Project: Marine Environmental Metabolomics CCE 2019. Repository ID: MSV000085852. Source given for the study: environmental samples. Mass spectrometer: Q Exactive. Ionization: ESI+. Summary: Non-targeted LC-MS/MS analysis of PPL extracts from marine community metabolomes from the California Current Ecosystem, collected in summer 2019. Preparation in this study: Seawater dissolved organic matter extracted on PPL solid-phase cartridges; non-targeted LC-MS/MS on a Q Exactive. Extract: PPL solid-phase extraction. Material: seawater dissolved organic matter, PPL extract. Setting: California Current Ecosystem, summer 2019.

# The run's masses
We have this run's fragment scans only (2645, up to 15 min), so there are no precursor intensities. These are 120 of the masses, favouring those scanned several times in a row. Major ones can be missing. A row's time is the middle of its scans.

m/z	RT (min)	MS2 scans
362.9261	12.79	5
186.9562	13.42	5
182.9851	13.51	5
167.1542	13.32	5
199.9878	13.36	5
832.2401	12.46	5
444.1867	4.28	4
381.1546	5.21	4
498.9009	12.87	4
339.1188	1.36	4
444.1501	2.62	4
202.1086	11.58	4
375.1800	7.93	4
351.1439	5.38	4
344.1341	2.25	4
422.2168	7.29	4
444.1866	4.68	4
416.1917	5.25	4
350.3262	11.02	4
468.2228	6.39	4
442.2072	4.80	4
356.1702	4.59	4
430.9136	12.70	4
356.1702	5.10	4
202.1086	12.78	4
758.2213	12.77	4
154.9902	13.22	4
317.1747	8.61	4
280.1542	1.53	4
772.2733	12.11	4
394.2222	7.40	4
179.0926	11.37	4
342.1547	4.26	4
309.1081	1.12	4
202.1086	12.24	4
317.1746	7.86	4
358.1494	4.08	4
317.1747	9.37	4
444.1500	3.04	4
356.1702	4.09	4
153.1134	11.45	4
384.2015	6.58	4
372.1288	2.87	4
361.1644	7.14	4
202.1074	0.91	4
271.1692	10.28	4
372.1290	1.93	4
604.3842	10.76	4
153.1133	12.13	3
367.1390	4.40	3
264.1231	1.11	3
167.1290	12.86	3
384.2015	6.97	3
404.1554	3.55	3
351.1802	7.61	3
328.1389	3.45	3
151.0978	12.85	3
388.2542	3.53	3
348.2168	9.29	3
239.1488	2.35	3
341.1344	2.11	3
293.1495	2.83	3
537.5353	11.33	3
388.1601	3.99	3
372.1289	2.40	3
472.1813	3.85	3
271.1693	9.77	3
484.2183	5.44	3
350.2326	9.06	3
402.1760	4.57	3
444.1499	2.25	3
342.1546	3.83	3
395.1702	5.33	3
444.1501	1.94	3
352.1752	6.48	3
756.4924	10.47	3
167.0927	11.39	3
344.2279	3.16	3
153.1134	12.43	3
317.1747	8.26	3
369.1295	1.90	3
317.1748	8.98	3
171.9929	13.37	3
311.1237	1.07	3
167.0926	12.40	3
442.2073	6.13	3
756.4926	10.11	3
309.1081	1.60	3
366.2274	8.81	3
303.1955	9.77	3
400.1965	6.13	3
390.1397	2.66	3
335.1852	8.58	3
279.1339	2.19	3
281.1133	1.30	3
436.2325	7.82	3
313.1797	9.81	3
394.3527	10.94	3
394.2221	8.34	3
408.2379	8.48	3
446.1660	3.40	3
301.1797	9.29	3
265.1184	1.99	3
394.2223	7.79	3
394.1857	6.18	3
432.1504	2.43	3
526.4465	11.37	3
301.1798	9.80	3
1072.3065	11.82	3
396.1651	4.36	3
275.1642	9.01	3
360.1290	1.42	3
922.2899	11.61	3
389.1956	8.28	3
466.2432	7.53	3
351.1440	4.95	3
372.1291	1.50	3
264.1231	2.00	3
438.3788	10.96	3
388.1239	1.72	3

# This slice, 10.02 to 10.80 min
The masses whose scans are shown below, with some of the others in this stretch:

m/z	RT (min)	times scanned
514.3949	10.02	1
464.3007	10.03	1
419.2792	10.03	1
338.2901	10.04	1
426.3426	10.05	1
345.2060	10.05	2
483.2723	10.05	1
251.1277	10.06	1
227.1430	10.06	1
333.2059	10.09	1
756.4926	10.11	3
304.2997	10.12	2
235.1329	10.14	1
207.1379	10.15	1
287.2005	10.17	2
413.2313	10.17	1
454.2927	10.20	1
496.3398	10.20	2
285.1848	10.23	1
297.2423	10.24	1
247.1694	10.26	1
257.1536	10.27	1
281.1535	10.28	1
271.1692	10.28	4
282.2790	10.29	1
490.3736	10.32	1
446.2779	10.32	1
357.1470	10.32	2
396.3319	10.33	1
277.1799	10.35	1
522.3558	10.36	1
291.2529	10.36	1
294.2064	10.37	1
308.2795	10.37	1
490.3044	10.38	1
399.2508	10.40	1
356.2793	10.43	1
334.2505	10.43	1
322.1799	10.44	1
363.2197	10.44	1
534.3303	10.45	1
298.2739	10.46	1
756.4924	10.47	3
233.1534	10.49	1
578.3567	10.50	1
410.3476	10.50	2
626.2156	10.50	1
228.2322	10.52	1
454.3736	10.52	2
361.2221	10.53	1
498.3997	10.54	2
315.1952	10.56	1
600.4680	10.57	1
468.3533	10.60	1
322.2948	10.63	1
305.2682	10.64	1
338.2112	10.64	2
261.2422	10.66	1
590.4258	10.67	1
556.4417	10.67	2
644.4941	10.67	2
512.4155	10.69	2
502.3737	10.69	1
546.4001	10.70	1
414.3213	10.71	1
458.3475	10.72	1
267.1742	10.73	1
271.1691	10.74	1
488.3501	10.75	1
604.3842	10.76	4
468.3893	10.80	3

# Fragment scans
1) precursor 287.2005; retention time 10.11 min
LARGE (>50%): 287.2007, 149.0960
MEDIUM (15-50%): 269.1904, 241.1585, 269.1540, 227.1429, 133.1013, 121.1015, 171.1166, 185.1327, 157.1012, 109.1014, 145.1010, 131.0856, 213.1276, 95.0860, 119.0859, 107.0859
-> Ion formula C19H27O2+; adduct and structure open. This scan alone may not settle the call. Confidence 0.98.
Peak assignments:
95.0860: C7H11+
107.0859: C8H11+
109.1014: C8H13+
119.0859: C9H11+
121.1015: C9H13+
131.0856: C10H11+
133.1013: C10H13+
149.0960: C10H13O+
171.1166: C13H15+
185.1327: C14H17+
213.1276: C15H17O+
227.1429: C16H19O+
241.1585: C17H21O+
269.1904: C19H25O+
287.2007: C19H27O2+ (precursor)

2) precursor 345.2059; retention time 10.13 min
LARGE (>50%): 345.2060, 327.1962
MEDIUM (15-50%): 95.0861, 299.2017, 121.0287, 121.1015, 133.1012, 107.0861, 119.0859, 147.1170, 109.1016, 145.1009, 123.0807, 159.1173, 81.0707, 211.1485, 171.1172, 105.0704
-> Level 3: related to the [M+H-H2O]+ ion of Aldosterone, CC12CCC(=O)C=C1CCC1C2C(O)CC2(C=O)C(C(=O)CO)CCC12, with +H2 (+2.0157 Da). Ion formula C21H29O4+. The scaffold is a hypothesis.
Peak assignments:
81.0707: C6H9+
95.0861: C7H11+
105.0704: C8H9+
107.0861: C8H11+
109.1016: C8H13+
119.0859: C9H11+
121.1015: C9H13+
123.0807: C8H11O+
133.1012: C10H13+
147.1170: C11H15+
171.1172: C13H15+
211.1485: C16H19+
299.2017: C20H27O2+
327.1962: C21H27O3+
345.2060: C21H29O4+ (precursor)

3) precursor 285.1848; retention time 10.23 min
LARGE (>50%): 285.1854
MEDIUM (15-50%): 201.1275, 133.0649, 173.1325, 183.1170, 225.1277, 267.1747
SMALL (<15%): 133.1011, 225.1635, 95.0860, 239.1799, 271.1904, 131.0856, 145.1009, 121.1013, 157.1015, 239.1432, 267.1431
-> Ion formula C19H25O2+; adduct and structure open. Confidence 1.00.
Peak assignments:
95.0860: C7H11+
121.1013: C9H13+
131.0856: C10H11+
133.0649: C9H9O+
133.1011: C10H13+
173.1325: C13H17+
183.1170: C14H15+
201.1275: C14H17O+
225.1277: C16H17O+
239.1432: C17H19O+
239.1799: C18H23+
267.1747: C19H23O+
285.1854: C19H25O2+ (precursor)

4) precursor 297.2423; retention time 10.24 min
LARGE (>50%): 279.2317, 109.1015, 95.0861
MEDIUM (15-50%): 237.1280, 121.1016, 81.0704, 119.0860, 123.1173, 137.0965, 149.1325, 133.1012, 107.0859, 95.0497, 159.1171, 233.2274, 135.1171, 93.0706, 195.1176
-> C18H33O3+; most likely C18H32O3 as [M+H]+. No structure assigned. Confidence 0.76.
Peak assignments:
81.0704: C6H9+
93.0706: C7H9+
95.0497: C6H7O+
95.0861: C7H11+
107.0859: C8H11+
109.1015: C8H13+
119.0860: C9H11+
121.1016: C9H13+
123.1173: C9H15+
133.1012: C10H13+
135.1171: C10H15+
137.0965: C9H13O+
149.1325: C11H17+
233.2274: C17H29+

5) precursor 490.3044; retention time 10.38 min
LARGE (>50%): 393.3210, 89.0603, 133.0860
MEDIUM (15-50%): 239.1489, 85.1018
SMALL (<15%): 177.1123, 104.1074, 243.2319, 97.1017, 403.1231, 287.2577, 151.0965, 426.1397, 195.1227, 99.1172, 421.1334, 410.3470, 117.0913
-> C21H48NO9S+; most likely C21H44O9S as [M+NH4]+. No structure assigned. Confidence 0.95. Class: Organic sulfuric acids and derivatives.
Peak assignments:
85.1018: C6H13+
89.0603: C4H9O2+
97.1017: C7H13+
133.0860: C6H13O3+
177.1123: C8H17O4+
239.1489: C10H23O6+
243.2319: C15H31O2+
393.3210: C21H45O6+
Possible structures for C21H44O9S [M+NH4]+ (probability):
0.19 CCCCCCCCCCCOCCOCCOCCOCCOCCOS(=O)(=O)O (in silico)
0.81 something else

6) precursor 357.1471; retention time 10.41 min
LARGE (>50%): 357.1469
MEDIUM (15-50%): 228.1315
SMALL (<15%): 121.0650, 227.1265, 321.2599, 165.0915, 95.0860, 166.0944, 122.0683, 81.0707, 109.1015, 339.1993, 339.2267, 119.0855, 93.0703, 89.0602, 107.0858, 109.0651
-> By mass alone: 121.0650 C8H9O+, 119.0855 C9H11+, 109.1015 C8H13+, 109.0651 C7H9O+, 107.0858 C8H11+, 95.0860 C7H11+, 93.0703 C7H9+, 89.0602 C4H9O2+, 81.0707 C6H9+. Often a marker: 89.0602 (polyethylene glycol unit); isomers are possible. No formula scored well. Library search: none.

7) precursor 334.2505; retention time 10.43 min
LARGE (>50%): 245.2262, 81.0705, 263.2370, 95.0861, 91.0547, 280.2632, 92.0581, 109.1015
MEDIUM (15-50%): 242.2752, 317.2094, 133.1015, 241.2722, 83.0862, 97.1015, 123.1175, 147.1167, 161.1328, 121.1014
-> By mass alone: 161.1328 C12H17+, 133.1015 C10H13+, 123.1175 C9H15+, 121.1014 C9H13+, 109.1015 C8H13+, 97.1015 C7H13+, 95.0861 C7H11+, 91.0547 C7H7+, 83.0862 C6H11+, 81.0705 C6H9+. Often a marker: 91.0547 (benzyl or tropylium); isomers are possible. No formula scored well. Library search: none.

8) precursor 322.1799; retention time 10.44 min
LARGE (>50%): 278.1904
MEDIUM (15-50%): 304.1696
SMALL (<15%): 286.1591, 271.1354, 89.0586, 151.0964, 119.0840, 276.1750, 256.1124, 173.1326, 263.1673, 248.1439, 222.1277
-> C21H24NO2+; most likely C21H23NO2 as [M+H]+. No structure assigned. Confidence 0.95.
Peak assignments:
278.1904: C20H24N+
286.1591: C21H20N+
304.1696: C21H22NO+

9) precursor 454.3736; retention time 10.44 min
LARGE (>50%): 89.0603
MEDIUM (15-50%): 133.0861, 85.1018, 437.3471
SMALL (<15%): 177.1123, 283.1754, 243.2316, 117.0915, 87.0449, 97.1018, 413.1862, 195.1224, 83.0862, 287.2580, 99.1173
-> [M+NH4]+ of C23H48O7; a weak lead is CCCCCCCCCCCOCCOCCOCCOCCOCCOCCO or something close to it. Confidence 0.66.
Peak assignments:
85.1018: C6H13+
89.0603: C4H9O2+
117.0915: C6H13O2+
133.0861: C6H13O3+
177.1123: C8H17O4+
283.1754: C12H27O7+
437.3471: C23H49O7+

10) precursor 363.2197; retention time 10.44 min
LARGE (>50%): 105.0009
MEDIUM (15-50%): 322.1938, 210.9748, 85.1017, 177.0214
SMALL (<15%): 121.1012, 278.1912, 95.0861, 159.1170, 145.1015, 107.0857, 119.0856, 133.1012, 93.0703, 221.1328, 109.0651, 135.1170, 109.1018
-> Ion formula C18H35O5S+; adduct and structure open. Confidence 0.94. Class: Carboxylic acids and derivatives. This scan alone may not settle the call.
Peak assignments:
85.1017: C6H13+
93.0703: C7H9+
95.0861: C7H11+
105.0009: C3H5O2S+
107.0857: C8H11+
109.0651: C7H9O+
109.1018: C8H13+
119.0856: C9H11+
121.1012: C9H13+
133.1012: C10H13+
135.1170: C10H15+
177.0214: C6H9O4S+

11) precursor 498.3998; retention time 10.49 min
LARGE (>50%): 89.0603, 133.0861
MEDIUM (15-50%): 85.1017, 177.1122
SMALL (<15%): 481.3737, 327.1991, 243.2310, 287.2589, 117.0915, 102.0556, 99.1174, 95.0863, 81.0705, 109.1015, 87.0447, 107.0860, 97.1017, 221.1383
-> [M+NH4]+ of C25H52O8; a weak lead is CCCCCCCCCCCOCCOCCOCCOCCOCCOCCOCCO or something close to it. Confidence 0.53. Class: Organooxygen compounds.
Peak assignments:
81.0705: C6H9+
85.1017: C6H13+
87.0447: C4H7O2+
89.0603: C4H9O2+
95.0863: C7H11+
99.1174: C7H15+
109.1015: C8H13+
117.0915: C6H13O2+
133.0861: C6H13O3+
177.1122: C8H17O4+
481.3737: C25H53O8+

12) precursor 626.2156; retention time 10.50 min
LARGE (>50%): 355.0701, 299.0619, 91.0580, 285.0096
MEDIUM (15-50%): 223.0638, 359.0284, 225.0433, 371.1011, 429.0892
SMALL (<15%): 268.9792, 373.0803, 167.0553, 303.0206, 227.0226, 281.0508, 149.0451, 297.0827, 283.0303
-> Likely siloxane background ion. Confidence 0.95.

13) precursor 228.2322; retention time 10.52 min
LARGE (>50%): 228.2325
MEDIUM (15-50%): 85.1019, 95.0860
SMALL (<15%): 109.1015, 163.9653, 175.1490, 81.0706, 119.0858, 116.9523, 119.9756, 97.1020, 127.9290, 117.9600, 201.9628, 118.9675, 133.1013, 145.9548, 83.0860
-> Ion formula C14H30NO+; adduct and structure open.

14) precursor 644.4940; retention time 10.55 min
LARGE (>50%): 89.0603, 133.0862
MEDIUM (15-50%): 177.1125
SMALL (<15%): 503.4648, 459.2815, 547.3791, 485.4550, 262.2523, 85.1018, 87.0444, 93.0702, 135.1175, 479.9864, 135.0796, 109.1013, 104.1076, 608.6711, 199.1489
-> [M+NH4]+ of C32H66O11; a weak lead is CCCCCCCCCCCCOCCOCCOCCOCCOCCOCCOCCOCCOCCOCCO or something close to it. Confidence 0.51. Class: Organooxygen compounds.
Peak assignments:
85.1018: C6H13+
87.0444: C4H7O2+
89.0603: C4H9O2+
93.0702: C7H9+
109.1013: C8H13+
133.0862: C6H13O3+
135.1175: C10H15+
177.1125: C8H17O4+
199.1489: C15H19+
459.2815: C20H43O11+

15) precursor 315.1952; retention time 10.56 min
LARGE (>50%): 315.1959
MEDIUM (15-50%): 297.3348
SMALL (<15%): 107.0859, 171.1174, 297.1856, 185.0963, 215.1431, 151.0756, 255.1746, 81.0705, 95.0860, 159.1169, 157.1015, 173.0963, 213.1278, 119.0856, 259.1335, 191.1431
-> Ion formula C20H27O3+; adduct and structure open. Confidence 1.00.
Peak assignments:
81.0705: C6H9+
95.0860: C7H11+
107.0859: C8H11+
119.0856: C9H11+
151.0756: C9H11O2+
171.1174: C13H15+
185.0963: C13H13O+
191.1431: C13H19O+
213.1278: C15H17O+
215.1431: C15H19O+
255.1746: C18H23O+
259.1335: C16H19O3+
297.1856: C20H25O2+
315.1959: C20H27O3+ (precursor)

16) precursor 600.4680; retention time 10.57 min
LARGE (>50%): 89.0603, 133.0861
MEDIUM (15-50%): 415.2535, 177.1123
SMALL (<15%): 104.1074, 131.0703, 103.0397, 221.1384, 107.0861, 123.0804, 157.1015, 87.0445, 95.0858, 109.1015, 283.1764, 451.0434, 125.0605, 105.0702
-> Likely Polidocanol, CCCCCCCCCCCCOCCOCCOCCOCCOCCOCCOCCOCCOCCO or a close isomer (C30H62O10, [M+NH4]+). Confidence 0.84.
Peak assignments:
89.0603: C4H9O2+
103.0397: C4H7O3+
107.0861: C8H11+
131.0703: C6H11O3+
133.0861: C6H13O3+
177.1123: C8H17O4+
221.1384: C10H21O5+

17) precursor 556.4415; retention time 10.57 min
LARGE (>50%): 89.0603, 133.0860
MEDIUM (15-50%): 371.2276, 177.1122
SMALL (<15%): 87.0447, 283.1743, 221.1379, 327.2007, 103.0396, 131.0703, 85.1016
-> Likely Octaethylene glycol monododecyl ether, CCCCCCCCCCCCOCCOCCOCCOCCOCCOCCOCCOCCO or a close isomer (C28H58O9, [M+NH4]+). Confidence 0.75. Class: Organooxygen compounds.
Peak assignments:
87.0447: C4H7O2+
89.0603: C4H9O2+
133.0860: C6H13O3+
177.1122: C8H17O4+
371.2276: C16H35O9+

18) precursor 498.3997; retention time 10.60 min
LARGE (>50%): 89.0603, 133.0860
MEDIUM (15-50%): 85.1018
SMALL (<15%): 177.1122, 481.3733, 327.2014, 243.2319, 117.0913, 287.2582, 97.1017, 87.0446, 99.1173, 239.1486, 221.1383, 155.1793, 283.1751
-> [M+NH4]+ of C25H52O8; a weak lead is CCCCCCCCCCCOCCOCCOCCOCCOCCOCCOCCO or something close to it. Confidence 0.56. Class: Organooxygen compounds.
Peak assignments:
85.1018: C6H13+
89.0603: C4H9O2+
97.1017: C7H13+
117.0913: C6H13O2+
133.0860: C6H13O3+
177.1122: C8H17O4+
243.2319: C15H31O2+
327.2014: C14H31O8+
481.3733: C25H53O8+

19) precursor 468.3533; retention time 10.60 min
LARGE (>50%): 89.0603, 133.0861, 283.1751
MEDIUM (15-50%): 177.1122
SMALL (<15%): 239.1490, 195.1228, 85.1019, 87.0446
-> C23H50NO8+; most likely C23H46O8 as [M+NH4]+. No structure assigned. Confidence 0.83.
Peak assignments:
89.0603: C4H9O2+
133.0861: C6H13O3+
177.1122: C8H17O4+
239.1490: C10H23O6+
283.1751: C12H27O7+
Possible structures for C23H46O8 [M+NH4]+ (probability):
0.16 CCCCCCCCCCOCCOCCOCCOCCOCCOCC(=O)OC
0.84 something else

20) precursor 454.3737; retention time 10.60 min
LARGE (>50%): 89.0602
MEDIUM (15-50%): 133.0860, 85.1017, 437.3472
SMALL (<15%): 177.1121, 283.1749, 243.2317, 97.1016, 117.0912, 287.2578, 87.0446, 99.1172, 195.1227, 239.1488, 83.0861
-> [M+NH4]+ of C23H48O7; a weak lead is CCCCCCCCCCCOCCOCCOCCOCCOCCOCCO or something close to it. Confidence 0.66. Class: Organooxygen compounds.
Peak assignments:
85.1017: C6H13+
89.0602: C4H9O2+
133.0860: C6H13O3+
177.1121: C8H17O4+
243.2317: C15H31O2+
437.3472: C23H49O7+

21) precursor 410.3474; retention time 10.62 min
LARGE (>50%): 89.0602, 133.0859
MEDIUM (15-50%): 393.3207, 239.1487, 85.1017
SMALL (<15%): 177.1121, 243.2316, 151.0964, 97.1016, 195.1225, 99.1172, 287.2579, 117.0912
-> [M+NH4]+ of C21H44O6; a weak lead is 2-[2-[2-[2-(2-undecoxyethoxy)ethoxy]ethoxy]ethoxy]ethanol, CCCCCCCCCCCOCCOCCOCCOCCOCCO or something close to it. Confidence 0.66. Class: Organooxygen compounds.
Peak assignments:
85.1017: C6H13+
151.0964: C6H15O4+

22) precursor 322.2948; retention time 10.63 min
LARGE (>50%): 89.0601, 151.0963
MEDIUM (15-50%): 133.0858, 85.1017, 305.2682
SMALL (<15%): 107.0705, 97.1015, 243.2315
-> [M+NH4]+ of C17H36O4; a weak lead is 2-[2-(2-undecoxyethoxy)ethoxy]ethanol, CCCCCCCCCCCOCCOCCOCCO or something close to it. Confidence 0.69.
Peak assignments:
85.1017: C6H13+
107.0705: C4H11O3+
151.0963: C6H15O4+

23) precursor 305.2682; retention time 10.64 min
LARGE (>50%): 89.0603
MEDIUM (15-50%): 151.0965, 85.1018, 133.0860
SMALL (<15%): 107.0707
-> Elutes with scan 22, and together they fit one molecule, C17H36O4, as [M+NH4]+ there and [M+H]+ here. Likely 2-[2-(2-undecoxyethoxy)ethoxy]ethanol, CCCCCCCCCCCOCCOCCOCCO or a close isomer (C17H36O4, [M+H]+). Confidence 0.71. Class: Organooxygen compounds.
Peak assignments:
85.1018: C6H13+
107.0707: C4H11O3+
151.0965: C6H15O4+

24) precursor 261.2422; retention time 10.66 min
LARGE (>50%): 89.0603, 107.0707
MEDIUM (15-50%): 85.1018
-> Likely 2-(2-undecoxyethoxy)ethanol, CCCCCCCCCCCOCCOCCO or a close isomer (C15H32O3, [M+H]+). Confidence 0.72. Class: Organooxygen compounds.
Peak assignments:
85.1018: C6H13+
107.0707: C4H11O3+

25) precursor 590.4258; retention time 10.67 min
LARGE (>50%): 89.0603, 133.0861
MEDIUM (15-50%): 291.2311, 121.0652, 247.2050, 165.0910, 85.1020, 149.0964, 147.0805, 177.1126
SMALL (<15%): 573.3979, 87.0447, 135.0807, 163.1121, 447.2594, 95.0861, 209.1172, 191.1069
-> [M+NH4]+ of C31H56O9; a weak lead is CCCCCCCCCc1ccc(OCCOCCOCCOCCOCCOCCOCCOCCO)cc1 or something close to it. Confidence 0.52. Class: Phenol ethers.
Peak assignments:
85.1020: C6H13+
87.0447: C4H7O2+
95.0861: C7H11+
121.0652: C8H9O+
135.0807: C9H11O+
147.0805: C10H11O+
149.0964: C10H13O+
163.1121: C11H15O+
165.0910: C10H13O2+
191.1069: C12H15O2+
209.1172: C12H17O3+
447.2594: C22H39O9+
Possible structures for C31H56O9 [M+NH4]+ (probability):
0.30 CCCCCCCCCc1ccc(OCCOCCOCCOCCOCCOCCOCCOCCO)cc1
0.20 CCCCCCC(C)(C)c1ccc(OCCOCCOCCOCCOCCOCCOCCOCCO)cc1
0.50 something else

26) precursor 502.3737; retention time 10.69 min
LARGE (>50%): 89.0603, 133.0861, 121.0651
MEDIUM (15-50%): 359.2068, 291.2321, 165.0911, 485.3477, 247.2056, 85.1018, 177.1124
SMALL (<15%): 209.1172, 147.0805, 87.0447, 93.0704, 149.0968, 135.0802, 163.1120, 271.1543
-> C27H52NO7+; most likely C27H48O7 as [M+NH4]+. No structure assigned. Confidence 1.00. Class: Benzene and substituted derivatives.
Peak assignments:
85.1018: C6H13+
87.0447: C4H7O2+
93.0704: C7H9+
121.0651: C8H9O+
135.0802: C9H11O+
147.0805: C10H11O+
149.0968: C10H13O+
163.1120: C11H15O+
165.0911: C10H13O2+
209.1172: C12H17O3+
247.2056: C17H27O+
271.1543: C14H23O5+
359.2068: C18H31O7+
485.3477: C27H49O7+
Possible structures for C27H48O7 [M+NH4]+ (probability):
0.21 CCCCCCC(C)(C)c1ccc(OCCOCCOCCOCCOCCOCCO)cc1
0.14 CCCCCCCCCc1ccc(OCCOCCOCCOCCOCCOCCO)cc1
0.65 something else

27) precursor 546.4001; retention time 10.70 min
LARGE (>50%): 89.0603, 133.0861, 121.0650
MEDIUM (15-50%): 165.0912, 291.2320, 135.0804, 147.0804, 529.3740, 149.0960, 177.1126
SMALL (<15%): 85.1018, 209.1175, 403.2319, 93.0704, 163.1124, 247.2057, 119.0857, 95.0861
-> [M+NH4]+ of C29H52O8; a weak lead is CCCCCCCCCc1ccc(OCCOCCOCCOCCOCCOCCOCCO)cc1 or something close to it. Confidence 0.52. Class: Benzene and substituted derivatives.
Peak assignments:
85.1018: C6H13+
93.0704: C7H9+
95.0861: C7H11+
119.0857: C9H11+
121.0650: C8H9O+
135.0804: C9H11O+
147.0804: C10H11O+
149.0960: C10H13O+
163.1124: C11H15O+
165.0912: C10H13O2+
209.1175: C12H17O3+
247.2057: C17H27O+
291.2320: C19H31O2+
529.3740: C29H53O8+
Possible structures for C29H52O8 [M+NH4]+ (probability):
0.21 CCCCCCCCCc1ccc(OCCOCCOCCOCCOCCOCCOCCO)cc1
0.18 CCCCCCC(C)(C)c1ccc(OCCOCCOCCOCCOCCOCCOCCO)cc1
0.61 something else

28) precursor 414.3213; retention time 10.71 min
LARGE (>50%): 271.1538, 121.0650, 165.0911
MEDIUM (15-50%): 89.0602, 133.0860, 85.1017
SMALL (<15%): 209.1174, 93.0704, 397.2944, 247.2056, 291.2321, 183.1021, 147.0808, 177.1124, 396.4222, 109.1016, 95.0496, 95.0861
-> Ion formula C23H44NO5+; adduct and structure open. Confidence 1.00.
Peak assignments:
85.1017: C6H13+
93.0704: C7H9+
109.1016: C8H13+
121.0650: C8H9O+
147.0808: C10H11O+
165.0911: C10H13O2+
183.1021: C10H15O3+
209.1174: C12H17O3+

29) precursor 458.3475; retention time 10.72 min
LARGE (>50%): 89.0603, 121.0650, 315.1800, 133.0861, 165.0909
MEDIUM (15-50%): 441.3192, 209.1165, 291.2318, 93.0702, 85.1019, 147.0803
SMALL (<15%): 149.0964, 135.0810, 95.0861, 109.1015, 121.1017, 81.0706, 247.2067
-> C25H48NO6+; most likely C25H44O6 as [M+NH4]+. No structure assigned. Confidence 0.97. Class: Benzene and substituted derivatives.
Peak assignments:
81.0706: C6H9+
85.1019: C6H13+
93.0702: C7H9+
95.0861: C7H11+
109.1015: C8H13+
121.0650: C8H9O+
121.1017: C9H13+
135.0810: C9H11O+
147.0803: C10H11O+
149.0964: C10H13O+
165.0909: C10H13O2+
247.2067: C17H27O+
Possible structures for C25H44O6 [M+NH4]+ (probability):
0.28 CCCCCCC(C)(C)c1ccc(OCCOCCOCCOCCOCCO)cc1
0.14 CCCCCCCCCc1ccc(OCCOCCOCCOCCOCCO)cc1
0.58 something else

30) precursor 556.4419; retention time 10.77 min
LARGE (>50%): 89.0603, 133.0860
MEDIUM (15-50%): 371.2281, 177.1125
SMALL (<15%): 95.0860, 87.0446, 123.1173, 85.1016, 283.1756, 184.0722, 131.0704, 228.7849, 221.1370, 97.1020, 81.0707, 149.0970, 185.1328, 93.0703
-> Likely Octaethylene glycol monododecyl ether, CCCCCCCCCCCCOCCOCCOCCOCCOCCOCCOCCOCCO or a close isomer (C28H58O9, [M+NH4]+). Confidence 0.73. Class: Organooxygen compounds.
Peak assignments:
85.1016: C6H13+
87.0446: C4H7O2+
89.0603: C4H9O2+
95.0860: C7H11+
123.1173: C9H15+
133.0860: C6H13O3+
177.1125: C8H17O4+
371.2281: C16H35O9+

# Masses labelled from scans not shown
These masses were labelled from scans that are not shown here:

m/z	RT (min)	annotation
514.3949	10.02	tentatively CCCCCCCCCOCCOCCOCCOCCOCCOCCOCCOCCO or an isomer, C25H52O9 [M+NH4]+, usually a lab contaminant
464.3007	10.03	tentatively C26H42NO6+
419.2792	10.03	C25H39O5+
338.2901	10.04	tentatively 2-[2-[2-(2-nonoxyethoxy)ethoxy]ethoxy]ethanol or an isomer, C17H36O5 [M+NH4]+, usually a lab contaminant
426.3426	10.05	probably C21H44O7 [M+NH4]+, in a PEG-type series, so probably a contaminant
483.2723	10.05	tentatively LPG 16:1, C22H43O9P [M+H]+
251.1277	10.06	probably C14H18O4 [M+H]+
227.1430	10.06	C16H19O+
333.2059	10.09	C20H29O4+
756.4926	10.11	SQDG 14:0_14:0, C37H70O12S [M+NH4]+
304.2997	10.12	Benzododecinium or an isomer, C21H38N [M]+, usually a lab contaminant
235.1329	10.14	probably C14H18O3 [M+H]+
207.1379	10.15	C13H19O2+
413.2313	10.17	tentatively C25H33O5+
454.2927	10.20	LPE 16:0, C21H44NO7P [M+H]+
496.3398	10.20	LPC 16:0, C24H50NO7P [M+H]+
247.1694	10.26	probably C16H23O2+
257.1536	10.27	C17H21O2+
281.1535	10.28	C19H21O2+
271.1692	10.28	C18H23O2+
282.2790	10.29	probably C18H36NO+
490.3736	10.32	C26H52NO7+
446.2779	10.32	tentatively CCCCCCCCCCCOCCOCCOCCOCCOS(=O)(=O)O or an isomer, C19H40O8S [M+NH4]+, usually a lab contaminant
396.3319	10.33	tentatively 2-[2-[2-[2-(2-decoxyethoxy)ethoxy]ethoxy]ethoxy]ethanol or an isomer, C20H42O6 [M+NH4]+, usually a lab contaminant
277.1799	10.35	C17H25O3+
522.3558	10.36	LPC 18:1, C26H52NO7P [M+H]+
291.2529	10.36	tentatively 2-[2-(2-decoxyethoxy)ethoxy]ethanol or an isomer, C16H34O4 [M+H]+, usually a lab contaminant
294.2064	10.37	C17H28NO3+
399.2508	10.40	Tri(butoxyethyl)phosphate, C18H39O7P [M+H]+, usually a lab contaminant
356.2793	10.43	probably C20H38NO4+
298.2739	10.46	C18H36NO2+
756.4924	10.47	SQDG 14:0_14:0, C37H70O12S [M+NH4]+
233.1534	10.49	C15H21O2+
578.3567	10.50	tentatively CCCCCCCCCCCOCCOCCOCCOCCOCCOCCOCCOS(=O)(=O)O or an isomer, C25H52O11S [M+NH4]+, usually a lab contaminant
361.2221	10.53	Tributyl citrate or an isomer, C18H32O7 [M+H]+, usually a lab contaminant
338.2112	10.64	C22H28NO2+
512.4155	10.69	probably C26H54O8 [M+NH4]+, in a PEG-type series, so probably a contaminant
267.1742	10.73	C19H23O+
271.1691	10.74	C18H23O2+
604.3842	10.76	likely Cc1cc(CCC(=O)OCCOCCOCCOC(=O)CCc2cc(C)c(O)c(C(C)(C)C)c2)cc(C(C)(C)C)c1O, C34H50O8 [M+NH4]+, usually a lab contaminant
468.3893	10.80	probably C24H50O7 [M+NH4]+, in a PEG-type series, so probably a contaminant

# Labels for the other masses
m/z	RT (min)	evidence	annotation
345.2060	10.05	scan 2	C21H29O4+
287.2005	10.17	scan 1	probably C19H27O2+
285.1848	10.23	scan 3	C19H25O2+
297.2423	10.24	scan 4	probably C18H32O3 [M+H]+
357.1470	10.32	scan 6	unknown
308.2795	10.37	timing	probably [M+NH4]+ of the molecule that gives 291.2529 (tentatively 2-[2-(2-decoxyethoxy)ethoxy]ethanol or an isomer), usually a lab contaminant
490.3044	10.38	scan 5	probably C21H44O9S [M+NH4]+, in a PEG-type series, so probably a contaminant
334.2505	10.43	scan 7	unknown
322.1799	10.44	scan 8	probably C21H23NO2 [M+H]+
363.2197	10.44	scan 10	probably C18H35O5S+
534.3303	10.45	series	likely a PEG-type polymer or detergent, one of a series with steps of C2H4O
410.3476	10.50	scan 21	tentatively 2-[2-[2-[2-(2-undecoxyethoxy)ethoxy]ethoxy]ethoxy]ethanol or an isomer, C21H44O6 [M+NH4]+, usually a lab contaminant
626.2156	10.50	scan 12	probably a siloxane background ion
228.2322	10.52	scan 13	probably C14H30NO+
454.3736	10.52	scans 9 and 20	tentatively CCCCCCCCCCCOCCOCCOCCOCCOCCOCCO or an isomer, C23H48O7 [M+NH4]+, usually a lab contaminant
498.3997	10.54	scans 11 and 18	tentatively CCCCCCCCCCCOCCOCCOCCOCCOCCOCCOCCO or an isomer, C25H52O8 [M+NH4]+, usually a lab contaminant
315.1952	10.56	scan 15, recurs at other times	C20H27O3+ (perhaps background, or a peak's tail)
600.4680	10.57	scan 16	likely Polidocanol or an isomer, C30H62O10 [M+NH4]+, usually a lab contaminant
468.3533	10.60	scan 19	probably C23H46O8 [M+NH4]+
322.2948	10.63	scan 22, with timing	probably [M+NH4]+ of the molecule that gives 305.2682 (likely 2-[2-(2-undecoxyethoxy)ethoxy]ethanol or an isomer), usually a lab contaminant
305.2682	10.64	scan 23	likely 2-[2-(2-undecoxyethoxy)ethoxy]ethanol or an isomer, C17H36O4 [M+H]+, usually a lab contaminant
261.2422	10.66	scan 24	likely 2-(2-undecoxyethoxy)ethanol or an isomer, C15H32O3 [M+H]+, usually a lab contaminant
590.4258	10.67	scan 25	tentatively CCCCCCCCCc1ccc(OCCOCCOCCOCCOCCOCCOCCOCCO)cc1 or an isomer, C31H56O9 [M+NH4]+, usually a lab contaminant
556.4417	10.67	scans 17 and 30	likely Octaethylene glycol monododecyl ether or an isomer, C28H58O9 [M+NH4]+, usually a lab contaminant
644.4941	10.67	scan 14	tentatively CCCCCCCCCCCCOCCOCCOCCOCCOCCOCCOCCOCCOCCOCCO or an isomer, C32H66O11 [M+NH4]+, usually a lab contaminant
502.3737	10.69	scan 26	probably C27H48O7 [M+NH4]+, in a PEG-type series, so probably a contaminant
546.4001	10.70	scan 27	tentatively CCCCCCCCCc1ccc(OCCOCCOCCOCCOCCOCCOCCO)cc1 or an isomer, C29H52O8 [M+NH4]+, usually a lab contaminant
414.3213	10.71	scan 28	C23H44NO5+, in a PEG-type series, so probably a contaminant
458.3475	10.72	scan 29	probably C25H44O6 [M+NH4]+, in a PEG-type series, so probably a contaminant
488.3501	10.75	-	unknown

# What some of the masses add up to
- At 10.36 min, 2 masses probably come from one molecule, tentatively 2-[2-(2-decoxyethoxy)ethoxy]ethanol or an isomer (C16H34O4), usually a lab contaminant: 291.2529 [M+H]+ and 308.2795 [M+NH4]+.
- At 10.64 min, 2 masses probably come from one molecule, likely 2-[2-(2-undecoxyethoxy)ethoxy]ethanol or an isomer (C17H36O4), usually a lab contaminant: 305.2682 [M+H]+ and 322.2948 [M+NH4]+.